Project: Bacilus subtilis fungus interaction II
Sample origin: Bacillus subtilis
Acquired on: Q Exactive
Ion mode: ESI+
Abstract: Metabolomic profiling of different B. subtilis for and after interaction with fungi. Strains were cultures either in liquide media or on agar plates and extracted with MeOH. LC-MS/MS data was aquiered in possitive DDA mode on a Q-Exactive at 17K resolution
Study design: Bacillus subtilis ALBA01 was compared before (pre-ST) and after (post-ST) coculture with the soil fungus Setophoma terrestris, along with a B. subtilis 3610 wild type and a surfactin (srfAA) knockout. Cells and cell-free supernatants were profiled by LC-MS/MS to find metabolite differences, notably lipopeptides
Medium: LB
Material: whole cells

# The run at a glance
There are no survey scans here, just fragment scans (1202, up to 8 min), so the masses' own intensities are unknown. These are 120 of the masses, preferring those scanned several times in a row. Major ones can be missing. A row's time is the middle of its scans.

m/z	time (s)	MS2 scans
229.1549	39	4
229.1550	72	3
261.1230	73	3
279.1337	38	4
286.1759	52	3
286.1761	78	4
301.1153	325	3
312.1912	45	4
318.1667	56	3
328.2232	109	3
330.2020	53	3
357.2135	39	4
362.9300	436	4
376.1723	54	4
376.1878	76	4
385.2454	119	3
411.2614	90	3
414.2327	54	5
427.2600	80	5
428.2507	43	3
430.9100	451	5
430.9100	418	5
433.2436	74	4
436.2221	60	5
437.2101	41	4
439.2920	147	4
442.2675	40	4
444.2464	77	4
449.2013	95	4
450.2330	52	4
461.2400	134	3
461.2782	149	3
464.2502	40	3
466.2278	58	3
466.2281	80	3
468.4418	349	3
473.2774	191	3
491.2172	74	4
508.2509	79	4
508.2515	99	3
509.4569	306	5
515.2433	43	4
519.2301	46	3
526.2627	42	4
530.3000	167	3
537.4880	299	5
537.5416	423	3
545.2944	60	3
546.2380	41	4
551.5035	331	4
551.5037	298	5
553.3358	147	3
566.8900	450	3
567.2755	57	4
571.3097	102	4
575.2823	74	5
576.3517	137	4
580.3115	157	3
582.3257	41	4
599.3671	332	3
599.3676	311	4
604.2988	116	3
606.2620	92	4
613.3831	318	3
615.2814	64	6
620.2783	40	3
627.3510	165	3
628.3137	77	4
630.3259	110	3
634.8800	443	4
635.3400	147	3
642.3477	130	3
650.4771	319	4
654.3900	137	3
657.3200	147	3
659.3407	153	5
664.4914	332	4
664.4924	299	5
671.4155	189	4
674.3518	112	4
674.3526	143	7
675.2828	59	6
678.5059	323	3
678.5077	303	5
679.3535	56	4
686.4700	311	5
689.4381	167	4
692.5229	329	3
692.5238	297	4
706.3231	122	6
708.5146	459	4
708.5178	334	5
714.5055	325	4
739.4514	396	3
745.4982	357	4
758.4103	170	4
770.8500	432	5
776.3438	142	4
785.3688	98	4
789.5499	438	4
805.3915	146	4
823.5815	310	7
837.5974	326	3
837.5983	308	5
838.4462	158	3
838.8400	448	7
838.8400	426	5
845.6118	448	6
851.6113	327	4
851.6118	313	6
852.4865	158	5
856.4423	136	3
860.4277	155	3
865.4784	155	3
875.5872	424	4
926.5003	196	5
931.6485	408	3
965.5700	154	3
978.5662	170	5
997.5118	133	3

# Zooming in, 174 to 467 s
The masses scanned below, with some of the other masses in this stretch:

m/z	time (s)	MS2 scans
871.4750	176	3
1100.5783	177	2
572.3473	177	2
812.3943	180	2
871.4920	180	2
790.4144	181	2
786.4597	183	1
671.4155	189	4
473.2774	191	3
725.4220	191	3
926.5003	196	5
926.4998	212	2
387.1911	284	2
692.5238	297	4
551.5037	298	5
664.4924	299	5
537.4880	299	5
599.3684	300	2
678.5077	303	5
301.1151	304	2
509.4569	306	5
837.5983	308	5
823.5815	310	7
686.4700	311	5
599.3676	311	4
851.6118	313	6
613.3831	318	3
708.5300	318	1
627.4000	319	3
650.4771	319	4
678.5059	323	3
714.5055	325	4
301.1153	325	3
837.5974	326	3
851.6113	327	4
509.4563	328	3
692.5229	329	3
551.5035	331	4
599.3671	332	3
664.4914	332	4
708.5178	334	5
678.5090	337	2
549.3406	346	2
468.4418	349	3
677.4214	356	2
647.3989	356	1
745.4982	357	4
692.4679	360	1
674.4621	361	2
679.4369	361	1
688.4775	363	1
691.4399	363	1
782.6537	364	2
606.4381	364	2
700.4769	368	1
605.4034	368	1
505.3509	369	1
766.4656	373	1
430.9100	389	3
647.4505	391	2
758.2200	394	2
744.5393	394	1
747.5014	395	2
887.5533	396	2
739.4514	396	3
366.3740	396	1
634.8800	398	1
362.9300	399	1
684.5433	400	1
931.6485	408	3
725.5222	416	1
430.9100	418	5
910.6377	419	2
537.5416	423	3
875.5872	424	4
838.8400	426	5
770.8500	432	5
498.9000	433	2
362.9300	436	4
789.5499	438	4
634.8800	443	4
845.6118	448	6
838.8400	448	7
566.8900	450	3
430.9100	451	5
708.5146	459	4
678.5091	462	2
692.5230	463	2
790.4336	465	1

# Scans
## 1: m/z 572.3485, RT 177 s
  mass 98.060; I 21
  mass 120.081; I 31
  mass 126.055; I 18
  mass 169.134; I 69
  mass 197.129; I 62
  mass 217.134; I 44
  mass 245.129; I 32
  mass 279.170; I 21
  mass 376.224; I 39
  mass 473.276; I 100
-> Tentatively CC(C)CC(NC(=O)C(Cc1ccccc1)NC(=O)C1CCCN1C(=O)C1CCCN1C(=O)C(N)C(C)C)C(=O)O or a related isomer (C30H45N5O6, [M+H]+). (p = 0.57).
Peak assignments: 473.276 C25H37N4O5+ (C5H9NO lost) | 376.224 C20H30N3O4+ | 279.170 C15H23N2O3+ | 245.129 C14H17N2O2+ | 217.134 C13H17N2O+ | 197.129 C10H17N2O2+ | 169.134 C9H17N2O+ | 126.055 C6H8NO2+ | 120.081 C8H10N+ | 98.060 C5H8NO+

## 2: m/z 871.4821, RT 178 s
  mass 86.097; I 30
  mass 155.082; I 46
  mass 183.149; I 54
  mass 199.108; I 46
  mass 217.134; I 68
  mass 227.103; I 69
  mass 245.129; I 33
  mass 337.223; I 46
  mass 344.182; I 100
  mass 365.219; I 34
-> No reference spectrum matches. Formula: undetermined. Low-mass fragments fit 155.082 C7H11N2O2+, 86.097 C5H12N+. Often a marker: 86.097 (leucine or isoleucine immonium); isomers are possible.

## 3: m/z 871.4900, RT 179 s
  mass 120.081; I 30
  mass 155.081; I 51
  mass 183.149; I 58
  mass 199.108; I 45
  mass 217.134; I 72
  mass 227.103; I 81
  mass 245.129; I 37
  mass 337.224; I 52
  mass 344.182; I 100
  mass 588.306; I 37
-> Ion C43H67N8O11+, likely [M+H]+ of C43H66N8O11; structure open. (p = 0.78).
Peak assignments: 245.129 C14H17N2O2+ | 227.103 C10H15N2O4+ | 217.134 C13H17N2O+ | 199.108 C9H15N2O3+ | 183.149 C10H19N2O+ | 155.081 C7H11N2O2+ | 120.081 C8H10N+

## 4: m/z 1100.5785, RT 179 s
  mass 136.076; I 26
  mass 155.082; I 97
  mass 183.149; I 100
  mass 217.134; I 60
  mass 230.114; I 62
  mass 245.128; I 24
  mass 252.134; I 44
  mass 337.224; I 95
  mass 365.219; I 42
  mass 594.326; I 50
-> Tentatively CCC(C)C(NC(=O)C1CCCN1C(=O)CNC(=O)C1CCCN1C(=O)C(Cc1ccccc1)NC(=O)C1CCCN1C(=O)C(Cc1ccc(O)cc1)NC(=O)C(N)C(C)C)C(=O)N1CCCC1C(=O)NC(CC(N)=O)C(=O)O or a related isomer (C55H77N11O13, [M+H]+). (p = 0.51).
Possible structures for C55H77N11O13 [M+H]+ (probability): 0.20 CCC(C)C(NC(=O)C1CCCN1C(=O)CNC(=O)C1CCCN1C(=O)C(Cc1ccccc1)NC(=O)C1CCCN1C(=O)C(Cc1ccc(O)cc1)NC(=O)C(N)C(C)C)C(=O)N1CCCC1C(=O)NC(CC(N)=O)C(=O)O | 0.80 not listed
Peak assignments: 252.134 C12H18N3O3+ | 245.128 C14H17N2O2+ | 230.114 C9H16N3O4+ | 217.134 C13H17N2O+ | 183.149 C10H19N2O+ | 155.082 C7H11N2O2+ | 136.076 C8H10NO+

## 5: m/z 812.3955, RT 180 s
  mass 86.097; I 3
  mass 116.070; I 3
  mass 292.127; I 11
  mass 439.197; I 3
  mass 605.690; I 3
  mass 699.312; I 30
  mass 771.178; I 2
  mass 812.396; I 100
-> Ion C41H55N7NaO9+, likely [M+Na]+ of C41H55N7O9; structure open. A better scan would help confirm this. (p = 0.80).
Possible structures for C41H55N7O9 [M+Na]+ (probability): 0.39 CCC(C)C(NC(=O)C1CCCN1C(=O)CNC(=O)C1CCCN1C(=O)C(Cc1ccccc1)NC(=O)C1CCCN1C(=O)C(N)Cc1ccc(O)cc1)C(=O)O | 0.03 CC(C)CC(NC(=O)C1CCCN1C(=O)CNC(=O)C1CCCN1C(=O)C(Cc1ccccc1)NC(=O)C1CCCN1C(=O)C(N)Cc1ccc(O)cc1)C(=O)O (in silico) | 0.58 not listed
Peak assignments: 812.396 C41H55N7NaO9+ (precursor) | 116.070 C5H10NO2+ | 86.097 C5H12N+

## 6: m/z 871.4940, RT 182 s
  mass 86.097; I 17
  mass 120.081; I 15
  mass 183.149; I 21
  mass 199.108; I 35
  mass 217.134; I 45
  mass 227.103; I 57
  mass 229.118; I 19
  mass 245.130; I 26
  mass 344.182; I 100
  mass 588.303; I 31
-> Ion C43H67N8O11+, likely [M+H]+ of C43H66N8O11; structure open. (p = 0.81).
Peak assignments: 588.303 C29H42N5O8+ | 245.130 C14H17N2O2+ | 229.118 C10H17N2O4+ | 227.103 C10H15N2O4+ | 217.134 C13H17N2O+ | 199.108 C9H15N2O3+ | 183.149 C10H19N2O+ | 120.081 C8H10N+ | 86.097 C5H12N+

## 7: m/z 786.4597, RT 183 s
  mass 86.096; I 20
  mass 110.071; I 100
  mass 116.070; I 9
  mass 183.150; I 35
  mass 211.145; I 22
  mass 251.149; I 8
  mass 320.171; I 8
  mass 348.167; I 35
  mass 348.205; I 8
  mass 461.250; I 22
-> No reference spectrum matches. Formula: undetermined. Low-mass fragments fit 116.070 C5H10NO2+, 110.071 C5H8N3+, 86.096 C5H12N+. Often a marker: 110.071 (histidine immonium), 86.096 (leucine or isoleucine immonium); isomers are possible.

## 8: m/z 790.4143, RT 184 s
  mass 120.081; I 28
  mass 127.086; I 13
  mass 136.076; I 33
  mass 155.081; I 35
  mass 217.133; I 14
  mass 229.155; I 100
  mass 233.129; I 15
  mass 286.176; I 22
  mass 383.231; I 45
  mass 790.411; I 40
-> Comes out with scan 5, and together they fit one molecule, C41H55N7O9, as [M+Na]+ there and [M+H]+ here. Likely CCC(C)C(NC(=O)C1CCCN1C(=O)CNC(=O)C1CCCN1C(=O)C(Cc1ccccc1)NC(=O)C1CCCN1C(=O)C(N)Cc1ccc(O)cc1)C(=O)O or a close isomer (C41H55N7O9, [M+H]+). (p = 0.76).
Peak assignments: 790.411 C41H56N7O9+ (precursor) | 286.176 C13H24N3O4+ | 233.129 C13H17N2O2+ | 229.155 C11H21N2O3+ | 217.133 C13H17N2O+ | 155.081 C7H11N2O2+ | 136.076 C8H10NO+ | 127.086 C6H11N2O+ | 120.081 C8H10N+

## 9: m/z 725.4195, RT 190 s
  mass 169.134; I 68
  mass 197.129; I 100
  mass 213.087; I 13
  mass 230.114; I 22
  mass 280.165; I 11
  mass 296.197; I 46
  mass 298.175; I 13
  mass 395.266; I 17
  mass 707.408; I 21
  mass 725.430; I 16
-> Ion C33H57N8O10+, likely [M+H]+ of C33H56N8O10; structure open. (p = 0.82).
Peak assignments: 707.408 C33H55N8O9+ (H2O lost) | 296.197 C15H26N3O3+ | 280.165 C14H22N3O3+ | 230.114 C9H16N3O4+ | 213.087 C9H13N2O4+ | 197.129 C10H17N2O2+ | 169.134 C9H17N2O+

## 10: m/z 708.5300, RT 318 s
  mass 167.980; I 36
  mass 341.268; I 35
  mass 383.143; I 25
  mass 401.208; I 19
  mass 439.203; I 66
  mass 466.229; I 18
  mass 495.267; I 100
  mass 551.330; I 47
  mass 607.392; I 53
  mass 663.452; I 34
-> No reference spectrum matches. Candidate ion formulas, none certain: C37H74NO11+, score 0.10.

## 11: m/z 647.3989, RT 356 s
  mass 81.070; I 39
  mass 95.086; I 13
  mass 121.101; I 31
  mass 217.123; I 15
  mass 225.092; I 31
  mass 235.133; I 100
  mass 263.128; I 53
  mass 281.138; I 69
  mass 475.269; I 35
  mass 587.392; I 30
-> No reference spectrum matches. Formula: undetermined. Low-mass fragments fit 121.101 C9H13+, 95.086 C7H11+, 81.070 C6H9+.

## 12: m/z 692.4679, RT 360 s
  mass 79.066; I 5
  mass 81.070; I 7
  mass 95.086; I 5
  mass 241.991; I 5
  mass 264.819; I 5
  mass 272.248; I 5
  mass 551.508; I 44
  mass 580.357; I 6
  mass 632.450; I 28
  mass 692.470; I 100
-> Ion C37H67NNaO9+, likely [M+Na]+ of C37H67NO9; structure open. A better scan would help confirm this. (p = 0.74).
Peak assignments: 692.470 C37H67NNaO9+ (precursor) | 632.450 C35H63NNaO7+ (C2H4O2 lost) | 580.357 C30H53NaO9+• | 241.991 C6H5NNaO8+ | 95.086 C7H11+ | 81.070 C6H9+

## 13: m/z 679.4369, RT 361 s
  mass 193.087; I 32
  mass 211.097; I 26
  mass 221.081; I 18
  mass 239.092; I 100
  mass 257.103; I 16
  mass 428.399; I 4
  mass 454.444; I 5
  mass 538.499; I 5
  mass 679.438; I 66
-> Best ion formula, uncertain: C36H64NaO10+. (p = 0.54).
Peak assignments: 679.438 C36H64NaO10+ (precursor) | 257.103 C12H17O6+ | 239.092 C12H15O5+ | 221.081 C12H13O4+ | 211.097 C11H15O4+ | 193.087 C11H13O3+

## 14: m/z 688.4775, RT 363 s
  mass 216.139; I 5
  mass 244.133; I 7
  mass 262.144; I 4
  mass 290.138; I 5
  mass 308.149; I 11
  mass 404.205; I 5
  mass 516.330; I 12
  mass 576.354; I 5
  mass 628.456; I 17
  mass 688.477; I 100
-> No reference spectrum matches. Candidate ion formulas, none certain: C38H67NNaO8+, score 0.08. Mass differences fit C2H4O2 to 628.456.

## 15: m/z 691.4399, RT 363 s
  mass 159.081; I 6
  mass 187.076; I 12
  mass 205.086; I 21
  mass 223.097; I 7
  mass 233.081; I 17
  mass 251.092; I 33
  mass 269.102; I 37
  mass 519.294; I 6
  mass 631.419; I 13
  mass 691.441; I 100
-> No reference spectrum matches. Candidate ion formulas, none certain: C39H63O10+, score 0.15. Mass differences fit C2H4O2 to 631.419.

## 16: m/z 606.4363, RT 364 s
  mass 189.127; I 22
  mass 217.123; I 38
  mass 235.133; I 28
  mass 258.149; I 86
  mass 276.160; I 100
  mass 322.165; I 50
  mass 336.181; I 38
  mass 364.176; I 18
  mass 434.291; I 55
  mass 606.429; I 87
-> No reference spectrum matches. Candidate ion formulas, none certain: C35H60NO7+, score 0.74. Under C35H60NO7+: assigned product ions: 434.291 C25H40NO5+, 364.176 C19H26NO6+, 336.181 C18H26NO5+, 322.165 C17H24NO5+, 276.160 C16H22NO3+, 258.149 C16H20NO2+, 235.133 C14H19O3+, 217.123 C14H17O2+, 189.127 C13H17O+.

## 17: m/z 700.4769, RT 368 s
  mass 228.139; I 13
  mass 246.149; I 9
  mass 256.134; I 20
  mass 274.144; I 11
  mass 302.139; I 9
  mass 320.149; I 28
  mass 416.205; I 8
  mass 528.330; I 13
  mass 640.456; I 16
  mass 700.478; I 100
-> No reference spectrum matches. Candidate ion formulas, none certain: C34H71NO11P+, score 0.28; C39H67NNaO8+, score 0.15; C41H66NO8+, score 0.11. Mass differences fit C2H4O2 to 640.456.

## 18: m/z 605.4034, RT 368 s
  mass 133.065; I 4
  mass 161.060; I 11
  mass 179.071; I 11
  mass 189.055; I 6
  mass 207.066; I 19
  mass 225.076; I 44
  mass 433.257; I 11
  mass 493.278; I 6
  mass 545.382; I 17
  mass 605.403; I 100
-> Best ion formula, uncertain: C33H58NaO8+. (p = 0.67).
Peak assignments: 605.403 C33H58NaO8+ (precursor) | 545.382 C31H54NaO6+ (C2H4O2 lost) | 493.278 C25H42NaO8+ | 433.257 C23H38NaO6+ | 225.076 C11H13O5+ | 207.066 C11H11O4+ | 189.055 C11H9O3+ | 179.071 C10H11O3+ | 161.060 C10H9O2+ | 133.065 C9H9O+

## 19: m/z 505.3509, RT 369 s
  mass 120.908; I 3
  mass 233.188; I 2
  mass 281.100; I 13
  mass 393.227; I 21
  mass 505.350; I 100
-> Best ion formula, uncertain: C28H50NaO6+. (p = 0.83).
Possible structures for C28H50O6 [M+Na]+ (probability): 0.24 CCCCC(CC)COC(=O)C(=O)CC(C(=O)C(=O)OCC(CC)CCCC)C(C)(C)C(C)C | 0.03 CCCCC(CC)COC(=O)C(=O)CC(C(=O)C(=O)OCC(CC)CCCC)C(C)(C)CCC | 0.73 not listed
Peak assignments: 505.350 C28H50NaO6+ (precursor) | 393.227 C20H34NaO6+ | 281.100 C12H18NaO6+ | 233.188 C14H26NaO+

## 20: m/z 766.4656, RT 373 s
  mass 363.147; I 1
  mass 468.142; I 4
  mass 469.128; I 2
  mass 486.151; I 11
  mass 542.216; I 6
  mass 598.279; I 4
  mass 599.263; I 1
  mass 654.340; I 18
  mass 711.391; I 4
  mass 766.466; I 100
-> [M+H]+ of C44H59N7O5, probably Iscotrizinol, CCCCC(CC)COC(=O)c1ccc(Nc2nc(Nc3ccc(C(=O)NC(C)(C)C)cc3)nc(Nc3ccc(C(=O)OCC(CC)CCCC)cc3)n2)cc1. (p = 0.84).
Possible structures for C44H59N7O5 [M+H]+ (probability): 0.84 Iscotrizinol, CCCCC(CC)COC(=O)c1ccc(Nc2nc(Nc3ccc(C(=O)NC(C)(C)C)cc3)nc(Nc3ccc(C(=O)OCC(CC)CCCC)cc3)n2)cc1 | 0.16 not listed
Peak assignments: 766.466 C44H60N7O5+ (precursor) | 654.340 C36H44N7O5+ | 598.279 C32H36N7O5+ | 542.216 C28H28N7O5+ | 486.151 C24H20N7O5+ | 469.128 C24H17N6O5+ | 468.142 C24H18N7O4+ | 363.147 C20H19N4O3+

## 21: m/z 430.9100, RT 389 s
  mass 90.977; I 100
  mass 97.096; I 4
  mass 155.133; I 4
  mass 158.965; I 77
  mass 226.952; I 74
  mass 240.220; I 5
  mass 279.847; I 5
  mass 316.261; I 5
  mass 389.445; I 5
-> Likely salt cluster ion. (p = 0.80)

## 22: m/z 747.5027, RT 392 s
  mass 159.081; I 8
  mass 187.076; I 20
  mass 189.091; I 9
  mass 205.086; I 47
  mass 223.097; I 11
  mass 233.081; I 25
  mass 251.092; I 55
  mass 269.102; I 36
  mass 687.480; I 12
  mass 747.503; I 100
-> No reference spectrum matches. Candidate ion formulas, none certain: C36H76O13P+, score 0.11. Mass differences fit C2H4O2 to 687.480.

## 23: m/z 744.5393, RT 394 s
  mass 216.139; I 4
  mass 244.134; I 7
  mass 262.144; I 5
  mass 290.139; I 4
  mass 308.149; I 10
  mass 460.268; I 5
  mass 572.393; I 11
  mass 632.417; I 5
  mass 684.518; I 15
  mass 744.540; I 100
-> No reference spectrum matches. Candidate ion formulas, none certain: C44H74NO8+, score 0.21. Mass differences fit C2H4O2 to 684.518.

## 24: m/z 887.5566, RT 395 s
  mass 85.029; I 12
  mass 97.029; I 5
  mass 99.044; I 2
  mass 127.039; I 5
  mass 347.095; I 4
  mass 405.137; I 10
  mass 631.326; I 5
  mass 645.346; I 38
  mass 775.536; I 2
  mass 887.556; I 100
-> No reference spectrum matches. Formula: undetermined. Low-mass fragments fit 127.039 C6H7O3+, 99.044 C5H7O2+, 97.029 C5H5O2+, 85.029 C4H5O2+.

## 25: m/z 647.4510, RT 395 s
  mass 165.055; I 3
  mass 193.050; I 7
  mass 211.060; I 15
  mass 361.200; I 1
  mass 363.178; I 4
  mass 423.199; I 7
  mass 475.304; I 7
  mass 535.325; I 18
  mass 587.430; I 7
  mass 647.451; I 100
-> Ion C36H64NaO8+, likely [M+Na]+ of C36H64O8; structure open. (p = 0.85).
Peak assignments: 647.451 C36H64NaO8+ (precursor) | 587.430 C34H60NaO6+ (C2H4O2 lost) | 535.325 C28H48NaO8+ | 475.304 C26H44NaO6+ | 423.199 C20H32NaO8+ | 363.178 C18H28NaO6+ | 361.200 C19H30NaO5+ | 211.060 C10H11O5+ | 193.050 C10H9O4+ | 165.055 C9H9O3+

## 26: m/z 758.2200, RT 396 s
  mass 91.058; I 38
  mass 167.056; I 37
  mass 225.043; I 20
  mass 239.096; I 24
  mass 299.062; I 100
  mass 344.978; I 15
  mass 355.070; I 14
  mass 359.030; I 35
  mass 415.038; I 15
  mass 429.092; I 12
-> Likely siloxane background ion. (p = 0.95)

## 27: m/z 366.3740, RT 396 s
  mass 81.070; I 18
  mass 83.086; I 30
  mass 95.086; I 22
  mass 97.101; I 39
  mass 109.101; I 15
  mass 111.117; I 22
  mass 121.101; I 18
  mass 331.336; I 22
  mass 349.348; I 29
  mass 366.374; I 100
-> Ion C24H48NO+, likely [M+H]+ of C24H47NO; structure open. (p = 0.86). Class: Fatty Acyls.
Peak assignments: 366.374 C24H48NO+ (precursor) | 349.348 C24H45O+ (NH3 lost) | 331.336 C24H43+ (H2O + NH3 lost) | 121.101 C9H13+ | 111.117 C8H15+ | 109.101 C8H13+ | 97.101 C7H13+ | 95.086 C7H11+ | 83.086 C6H11+ | 81.070 C6H9+

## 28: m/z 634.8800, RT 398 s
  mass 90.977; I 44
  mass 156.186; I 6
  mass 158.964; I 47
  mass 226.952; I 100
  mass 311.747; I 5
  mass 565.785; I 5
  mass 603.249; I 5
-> Likely salt cluster ion. (p = 0.80)

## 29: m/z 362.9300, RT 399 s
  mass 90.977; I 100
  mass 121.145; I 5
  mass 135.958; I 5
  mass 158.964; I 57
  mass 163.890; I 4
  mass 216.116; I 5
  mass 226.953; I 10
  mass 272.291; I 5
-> Likely salt cluster ion. (p = 0.97)

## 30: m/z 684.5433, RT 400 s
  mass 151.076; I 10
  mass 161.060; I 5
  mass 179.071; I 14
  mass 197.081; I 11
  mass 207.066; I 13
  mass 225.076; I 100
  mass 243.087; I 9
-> Ion C39H74NO8+, likely [M+NH4]+ of C39H70O8; structure open. (p = 0.78).
Peak assignments: 243.087 C11H15O6+ | 225.076 C11H13O5+ | 207.066 C11H11O4+ | 197.081 C10H13O4+ | 179.071 C10H11O3+ | 161.060 C10H9O2+ | 151.076 C9H11O2+

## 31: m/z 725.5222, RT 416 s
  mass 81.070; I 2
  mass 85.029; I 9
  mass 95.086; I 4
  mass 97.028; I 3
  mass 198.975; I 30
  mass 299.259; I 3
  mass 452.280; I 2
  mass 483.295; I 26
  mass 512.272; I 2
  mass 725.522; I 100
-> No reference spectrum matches. Formula: undetermined. Low-mass fragments fit 97.028 C5H5O2+, 95.086 C7H11+, 85.029 C4H5O2+, 81.070 C6H9+.

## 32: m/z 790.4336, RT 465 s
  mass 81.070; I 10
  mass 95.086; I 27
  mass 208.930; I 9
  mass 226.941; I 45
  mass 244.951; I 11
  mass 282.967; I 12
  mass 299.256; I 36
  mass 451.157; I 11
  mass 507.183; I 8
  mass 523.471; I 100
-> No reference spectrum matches. Formula: undetermined. Low-mass fragments fit 95.086 C7H11+, 81.070 C6H9+.

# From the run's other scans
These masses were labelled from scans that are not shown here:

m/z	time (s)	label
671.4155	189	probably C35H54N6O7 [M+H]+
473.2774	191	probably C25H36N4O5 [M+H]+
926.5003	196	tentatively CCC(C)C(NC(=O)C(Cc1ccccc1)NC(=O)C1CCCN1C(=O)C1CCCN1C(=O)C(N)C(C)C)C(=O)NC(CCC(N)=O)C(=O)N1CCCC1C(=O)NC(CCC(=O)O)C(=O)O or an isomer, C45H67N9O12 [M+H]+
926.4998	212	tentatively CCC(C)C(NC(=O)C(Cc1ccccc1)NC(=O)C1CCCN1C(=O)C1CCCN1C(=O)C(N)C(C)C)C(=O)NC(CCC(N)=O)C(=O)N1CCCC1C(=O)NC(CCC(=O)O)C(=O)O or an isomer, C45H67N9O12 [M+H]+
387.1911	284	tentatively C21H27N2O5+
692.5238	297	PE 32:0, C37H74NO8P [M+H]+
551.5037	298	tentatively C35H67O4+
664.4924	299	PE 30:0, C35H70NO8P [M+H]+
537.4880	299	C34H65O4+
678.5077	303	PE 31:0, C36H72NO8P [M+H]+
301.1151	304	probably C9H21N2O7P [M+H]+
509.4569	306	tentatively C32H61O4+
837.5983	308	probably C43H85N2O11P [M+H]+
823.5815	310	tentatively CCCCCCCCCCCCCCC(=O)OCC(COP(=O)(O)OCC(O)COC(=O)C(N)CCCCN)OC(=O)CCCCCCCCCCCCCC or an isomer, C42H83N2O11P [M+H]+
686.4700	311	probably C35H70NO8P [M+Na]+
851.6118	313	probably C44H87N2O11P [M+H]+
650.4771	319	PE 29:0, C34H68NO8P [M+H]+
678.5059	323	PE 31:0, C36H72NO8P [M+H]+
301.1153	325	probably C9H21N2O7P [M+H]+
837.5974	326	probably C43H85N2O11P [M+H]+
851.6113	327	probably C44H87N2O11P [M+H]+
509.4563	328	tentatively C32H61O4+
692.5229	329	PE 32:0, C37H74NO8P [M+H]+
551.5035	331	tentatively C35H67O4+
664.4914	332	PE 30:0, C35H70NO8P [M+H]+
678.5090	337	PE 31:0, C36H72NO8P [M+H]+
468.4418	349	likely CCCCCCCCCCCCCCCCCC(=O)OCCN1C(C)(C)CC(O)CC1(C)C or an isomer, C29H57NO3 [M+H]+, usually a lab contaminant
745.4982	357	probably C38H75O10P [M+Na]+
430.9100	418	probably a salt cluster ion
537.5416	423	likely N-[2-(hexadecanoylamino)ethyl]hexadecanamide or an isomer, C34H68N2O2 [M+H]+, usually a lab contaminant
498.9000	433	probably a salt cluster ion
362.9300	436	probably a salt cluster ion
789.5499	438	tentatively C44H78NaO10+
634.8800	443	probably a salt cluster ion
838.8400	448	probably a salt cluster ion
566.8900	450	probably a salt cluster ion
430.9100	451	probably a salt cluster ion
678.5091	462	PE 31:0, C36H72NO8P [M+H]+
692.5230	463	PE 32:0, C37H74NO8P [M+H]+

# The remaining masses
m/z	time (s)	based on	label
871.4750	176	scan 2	unknown
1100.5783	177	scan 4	tentatively CCC(C)C(NC(=O)C1CCCN1C(=O)CNC(=O)C1CCCN1C(=O)C(Cc1ccccc1)NC(=O)C1CCCN1C(=O)C(Cc1ccc(O)cc1)NC(=O)C(N)C(C)C)C(=O)N1CCCC1C(=O)NC(CC(N)=O)C(=O)O or an isomer, C55H77N11O13 [M+H]+
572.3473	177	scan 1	tentatively CC(C)CC(NC(=O)C(Cc1ccccc1)NC(=O)C1CCCN1C(=O)C1CCCN1C(=O)C(N)C(C)C)C(=O)O or an isomer, C30H45N5O6 [M+H]+
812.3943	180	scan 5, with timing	probably [M+Na]+ of the molecule that gives 790.4144 (C41H55N7O9)
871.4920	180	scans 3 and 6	probably C43H66N8O11 [M+H]+
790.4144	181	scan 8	likely CCC(C)C(NC(=O)C1CCCN1C(=O)CNC(=O)C1CCCN1C(=O)C(Cc1ccccc1)NC(=O)C1CCCN1C(=O)C(N)Cc1ccc(O)cc1)C(=O)O or an isomer, C41H55N7O9 [M+H]+
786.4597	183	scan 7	unknown
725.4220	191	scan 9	probably C33H56N8O10 [M+H]+
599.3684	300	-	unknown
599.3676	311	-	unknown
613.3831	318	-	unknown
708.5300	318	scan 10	unknown
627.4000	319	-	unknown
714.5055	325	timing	probably [M+Na]+ of the molecule that gives 692.5229 (PE 32:0)
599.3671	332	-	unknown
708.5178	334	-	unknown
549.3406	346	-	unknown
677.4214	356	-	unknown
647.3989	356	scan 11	unknown
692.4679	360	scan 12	probably C37H67NO9 [M+Na]+
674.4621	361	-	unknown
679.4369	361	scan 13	tentatively C36H64NaO10+
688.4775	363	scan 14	unknown
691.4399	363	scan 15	unknown
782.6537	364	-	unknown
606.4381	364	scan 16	unknown
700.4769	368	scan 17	unknown
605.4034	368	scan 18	tentatively C33H58NaO8+
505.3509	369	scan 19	tentatively C28H50NaO6+
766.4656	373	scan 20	likely Iscotrizinol, C44H59N7O5 [M+H]+, usually a lab contaminant
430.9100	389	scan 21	probably a salt cluster ion
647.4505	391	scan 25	probably C36H64O8 [M+Na]+
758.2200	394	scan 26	probably a siloxane background ion
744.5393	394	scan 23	unknown
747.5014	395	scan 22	unknown
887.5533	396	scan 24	unknown
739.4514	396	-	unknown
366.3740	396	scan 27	probably C24H47NO [M+H]+
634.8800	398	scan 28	probably a salt cluster ion
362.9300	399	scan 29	probably a salt cluster ion
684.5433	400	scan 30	probably C39H70O8 [M+NH4]+
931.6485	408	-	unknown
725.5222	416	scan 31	unknown
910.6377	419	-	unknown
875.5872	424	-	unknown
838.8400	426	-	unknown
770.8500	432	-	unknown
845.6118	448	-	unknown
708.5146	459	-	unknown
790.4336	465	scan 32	unknown

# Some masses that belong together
- At 181 s, 2 masses probably come from one molecule, likely CCC(C)C(NC(=O)C1CCCN1C(=O)CNC(=O)C1CCCN1C(=O)C(Cc1ccccc1)NC(=O)C1CCCN1C(=O)C(N)Cc1ccc(O)cc1)C(=O)O or an isomer (C41H55N7O9): 790.4144 [M+H]+ and 812.3943 [M+Na]+.
- At 329 s, 2 masses probably come from one molecule, PE 32:0 (C37H74NO8P): 692.5229 [M+H]+ and 714.5055 [M+Na]+.